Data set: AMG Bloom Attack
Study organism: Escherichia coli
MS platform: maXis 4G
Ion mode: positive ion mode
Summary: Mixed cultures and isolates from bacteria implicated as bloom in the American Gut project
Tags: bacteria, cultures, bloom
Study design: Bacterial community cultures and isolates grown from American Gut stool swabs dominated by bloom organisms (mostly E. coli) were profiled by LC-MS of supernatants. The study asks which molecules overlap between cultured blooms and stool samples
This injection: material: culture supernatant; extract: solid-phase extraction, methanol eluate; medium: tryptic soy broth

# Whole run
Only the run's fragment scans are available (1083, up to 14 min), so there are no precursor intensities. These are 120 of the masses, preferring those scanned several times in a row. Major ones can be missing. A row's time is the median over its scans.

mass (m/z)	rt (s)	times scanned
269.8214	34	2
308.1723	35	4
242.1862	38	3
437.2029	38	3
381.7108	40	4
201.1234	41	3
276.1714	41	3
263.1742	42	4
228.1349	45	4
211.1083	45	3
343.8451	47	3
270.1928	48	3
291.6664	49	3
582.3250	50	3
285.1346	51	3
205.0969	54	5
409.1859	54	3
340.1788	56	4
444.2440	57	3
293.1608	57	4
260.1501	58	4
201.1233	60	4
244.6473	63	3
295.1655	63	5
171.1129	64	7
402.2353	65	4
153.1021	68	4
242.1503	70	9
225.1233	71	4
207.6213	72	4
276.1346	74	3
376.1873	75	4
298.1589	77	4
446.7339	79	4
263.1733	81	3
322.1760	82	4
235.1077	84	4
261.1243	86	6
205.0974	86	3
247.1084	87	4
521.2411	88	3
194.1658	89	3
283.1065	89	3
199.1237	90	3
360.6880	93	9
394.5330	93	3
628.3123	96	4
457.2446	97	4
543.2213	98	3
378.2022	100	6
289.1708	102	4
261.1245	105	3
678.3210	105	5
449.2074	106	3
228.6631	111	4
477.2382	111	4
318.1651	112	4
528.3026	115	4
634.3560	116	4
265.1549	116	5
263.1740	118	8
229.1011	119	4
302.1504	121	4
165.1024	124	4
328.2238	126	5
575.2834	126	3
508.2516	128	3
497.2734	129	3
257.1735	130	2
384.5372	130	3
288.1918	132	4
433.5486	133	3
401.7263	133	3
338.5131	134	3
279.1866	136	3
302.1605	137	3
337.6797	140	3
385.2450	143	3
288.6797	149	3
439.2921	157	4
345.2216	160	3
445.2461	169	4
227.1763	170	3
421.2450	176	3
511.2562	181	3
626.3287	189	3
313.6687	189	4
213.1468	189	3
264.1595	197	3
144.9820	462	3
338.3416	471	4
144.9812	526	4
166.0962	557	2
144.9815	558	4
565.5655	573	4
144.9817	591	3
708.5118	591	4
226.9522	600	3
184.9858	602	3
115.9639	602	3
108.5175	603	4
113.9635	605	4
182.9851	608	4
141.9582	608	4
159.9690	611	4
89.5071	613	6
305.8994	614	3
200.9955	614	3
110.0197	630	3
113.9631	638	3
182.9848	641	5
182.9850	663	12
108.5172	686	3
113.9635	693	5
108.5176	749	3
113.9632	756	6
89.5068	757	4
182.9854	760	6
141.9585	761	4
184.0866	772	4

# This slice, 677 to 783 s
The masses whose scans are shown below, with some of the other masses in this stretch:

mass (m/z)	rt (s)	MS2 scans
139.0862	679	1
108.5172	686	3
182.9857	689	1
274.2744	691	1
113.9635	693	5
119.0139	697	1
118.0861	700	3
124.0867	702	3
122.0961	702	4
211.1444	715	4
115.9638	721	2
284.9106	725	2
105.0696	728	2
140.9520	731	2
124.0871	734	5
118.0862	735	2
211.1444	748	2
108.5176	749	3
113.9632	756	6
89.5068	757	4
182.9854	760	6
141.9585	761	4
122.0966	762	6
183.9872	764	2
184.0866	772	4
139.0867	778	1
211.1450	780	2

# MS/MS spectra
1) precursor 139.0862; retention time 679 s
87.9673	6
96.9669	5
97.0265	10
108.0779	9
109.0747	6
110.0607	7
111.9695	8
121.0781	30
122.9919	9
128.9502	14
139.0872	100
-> Losses from the precursor: CH2O to 109.0747. The ion is C7H11N2O+. This scan alone may not settle the call.

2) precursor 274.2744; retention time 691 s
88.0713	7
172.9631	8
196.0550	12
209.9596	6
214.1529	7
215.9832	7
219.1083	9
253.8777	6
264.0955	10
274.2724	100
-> Ion formula probably C16H36NO2+.

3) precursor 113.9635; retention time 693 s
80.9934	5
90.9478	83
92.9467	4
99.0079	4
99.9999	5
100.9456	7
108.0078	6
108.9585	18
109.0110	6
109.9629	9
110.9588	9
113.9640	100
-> Likely inorganic or metal-containing ion.

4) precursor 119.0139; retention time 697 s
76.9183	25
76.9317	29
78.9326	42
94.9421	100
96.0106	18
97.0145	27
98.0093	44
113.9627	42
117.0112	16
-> Likely inorganic or metal-containing ion. This scan alone may not settle the call.

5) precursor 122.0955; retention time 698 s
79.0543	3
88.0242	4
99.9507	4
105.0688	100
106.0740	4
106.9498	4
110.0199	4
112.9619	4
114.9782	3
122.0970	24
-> Losses from the precursor: NH3 to 105.0688. The ion is C8H12N+. This scan alone may not settle the call.

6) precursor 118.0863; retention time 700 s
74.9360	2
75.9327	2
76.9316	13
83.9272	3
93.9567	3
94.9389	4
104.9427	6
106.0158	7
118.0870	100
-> Ion formula probably C5H12NO2+.

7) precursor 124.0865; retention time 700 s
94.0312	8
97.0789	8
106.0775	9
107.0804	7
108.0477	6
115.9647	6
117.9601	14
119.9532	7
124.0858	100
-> The ion is C6H10N3+. This scan alone may not settle the call.

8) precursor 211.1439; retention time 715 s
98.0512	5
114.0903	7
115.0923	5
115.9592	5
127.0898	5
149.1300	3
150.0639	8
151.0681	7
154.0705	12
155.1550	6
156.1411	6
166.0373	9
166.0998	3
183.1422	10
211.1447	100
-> The ion is C11H19N2O2+. This scan alone may not settle the call.

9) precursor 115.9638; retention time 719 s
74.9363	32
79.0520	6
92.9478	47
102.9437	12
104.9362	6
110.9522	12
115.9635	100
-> Likely inorganic or metal-containing ion. This scan alone may not settle the call.

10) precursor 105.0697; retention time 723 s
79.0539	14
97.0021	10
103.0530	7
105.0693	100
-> The ion is C8H9+.

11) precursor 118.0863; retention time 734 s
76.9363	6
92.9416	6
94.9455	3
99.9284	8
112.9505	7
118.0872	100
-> Ion formula probably C5H12NO2+.

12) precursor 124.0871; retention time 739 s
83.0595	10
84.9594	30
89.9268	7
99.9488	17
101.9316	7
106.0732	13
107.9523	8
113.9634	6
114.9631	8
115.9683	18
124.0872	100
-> Ion formula probably C6H10N3+. This scan alone may not settle the call.

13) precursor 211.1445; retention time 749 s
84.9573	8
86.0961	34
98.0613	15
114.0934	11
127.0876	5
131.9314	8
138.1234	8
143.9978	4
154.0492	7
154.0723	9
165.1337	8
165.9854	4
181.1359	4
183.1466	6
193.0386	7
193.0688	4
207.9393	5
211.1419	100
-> Peaks explained: 127.0876 C6H11N2O+, 98.0613 C5H8NO+, 86.0961 C5H12N+. Tentatively Cyclo(proline-leucine), CC(C)CC1NC(=O)C2CCCN2C1=O or a related isomer (C11H18N2O2, [M+H]+).

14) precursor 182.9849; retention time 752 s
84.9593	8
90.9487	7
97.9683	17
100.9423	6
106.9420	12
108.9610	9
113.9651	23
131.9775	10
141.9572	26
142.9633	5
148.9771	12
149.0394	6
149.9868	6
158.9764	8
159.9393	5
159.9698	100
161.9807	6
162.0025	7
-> Likely inorganic or metal-containing ion. This scan alone may not settle the call.

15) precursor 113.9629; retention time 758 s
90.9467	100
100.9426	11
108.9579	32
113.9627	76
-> Probably not a sample metabolite as such: iron adduct ion, FeC2H4NO+. This scan alone may not settle the call.

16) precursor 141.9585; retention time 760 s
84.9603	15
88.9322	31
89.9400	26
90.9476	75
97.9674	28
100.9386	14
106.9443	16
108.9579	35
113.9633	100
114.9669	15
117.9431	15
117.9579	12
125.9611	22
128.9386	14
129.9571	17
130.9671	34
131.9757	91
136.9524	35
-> Likely inorganic or metal-containing ion. This scan alone may not settle the call.

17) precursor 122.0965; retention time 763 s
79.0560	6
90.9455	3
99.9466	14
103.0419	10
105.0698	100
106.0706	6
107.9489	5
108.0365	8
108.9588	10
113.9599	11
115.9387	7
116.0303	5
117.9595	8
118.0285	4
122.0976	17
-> Losses from the precursor: NH3 to 105.0698. The ion is C8H12N+. This scan alone may not settle the call.

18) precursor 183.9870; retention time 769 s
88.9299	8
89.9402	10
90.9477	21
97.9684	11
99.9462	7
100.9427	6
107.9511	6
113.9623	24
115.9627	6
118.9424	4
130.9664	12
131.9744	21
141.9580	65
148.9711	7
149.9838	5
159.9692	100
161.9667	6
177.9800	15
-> Likely inorganic or metal-containing ion.

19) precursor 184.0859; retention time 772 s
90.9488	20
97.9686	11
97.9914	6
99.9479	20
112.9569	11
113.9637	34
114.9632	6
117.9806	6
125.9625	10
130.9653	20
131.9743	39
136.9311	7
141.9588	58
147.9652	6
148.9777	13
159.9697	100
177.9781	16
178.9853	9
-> Likely inorganic or metal-containing ion.

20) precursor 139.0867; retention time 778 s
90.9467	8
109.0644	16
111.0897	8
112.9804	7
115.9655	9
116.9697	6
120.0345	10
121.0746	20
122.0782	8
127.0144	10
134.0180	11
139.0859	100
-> Ion C7H11N2O+, likely [M+H]+ of C7H10N2O; structure open.

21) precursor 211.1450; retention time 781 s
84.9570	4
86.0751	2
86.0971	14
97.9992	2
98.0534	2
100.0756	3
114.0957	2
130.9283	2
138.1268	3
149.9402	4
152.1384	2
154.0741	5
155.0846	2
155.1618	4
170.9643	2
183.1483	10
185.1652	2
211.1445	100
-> Losses from the precursor: CO to 183.1483. Ion formula probably C11H19N2O2+.

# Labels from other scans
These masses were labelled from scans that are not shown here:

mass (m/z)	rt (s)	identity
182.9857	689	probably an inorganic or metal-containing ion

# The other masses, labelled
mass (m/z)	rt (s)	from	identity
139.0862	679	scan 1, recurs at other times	probably C7H11N2O+ (perhaps background, or a peak's tail)
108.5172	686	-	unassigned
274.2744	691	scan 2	tentatively C16H36NO2+
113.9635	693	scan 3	probably an inorganic or metal-containing ion
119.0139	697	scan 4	probably an inorganic or metal-containing ion
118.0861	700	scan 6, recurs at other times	tentatively C5H12NO2+ (perhaps background, or a peak's tail)
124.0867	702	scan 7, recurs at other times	probably C6H10N3+ (perhaps background, or a peak's tail)
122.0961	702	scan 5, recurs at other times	probably C8H12N+ (perhaps background, or a peak's tail)
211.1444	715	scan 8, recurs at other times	probably C11H19N2O2+ (perhaps background, or a peak's tail)
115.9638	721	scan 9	probably an inorganic or metal-containing ion
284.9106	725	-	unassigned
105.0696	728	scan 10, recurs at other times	probably C8H9+ (perhaps background, or a peak's tail)
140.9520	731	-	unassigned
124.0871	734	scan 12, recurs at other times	tentatively C6H10N3+ (perhaps background, or a peak's tail)
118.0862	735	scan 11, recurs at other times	tentatively C5H12NO2+ (perhaps background, or a peak's tail)
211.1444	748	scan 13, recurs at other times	tentatively Cyclo(proline-leucine) or an isomer, C11H18N2O2 [M+H]+ (perhaps background, or a peak's tail)
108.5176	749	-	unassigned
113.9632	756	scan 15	probably an iron adduct ion
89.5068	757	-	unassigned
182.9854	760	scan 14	probably an inorganic or metal-containing ion
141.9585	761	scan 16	probably an inorganic or metal-containing ion
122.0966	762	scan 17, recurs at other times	probably C8H12N+ (perhaps background, or a peak's tail)
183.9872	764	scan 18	probably an inorganic or metal-containing ion
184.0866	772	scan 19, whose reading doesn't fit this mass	unassigned
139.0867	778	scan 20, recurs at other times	probably C7H10N2O [M+H]+ (perhaps background, or a peak's tail)
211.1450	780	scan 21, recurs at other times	tentatively C11H19N2O2+ (perhaps background, or a peak's tail)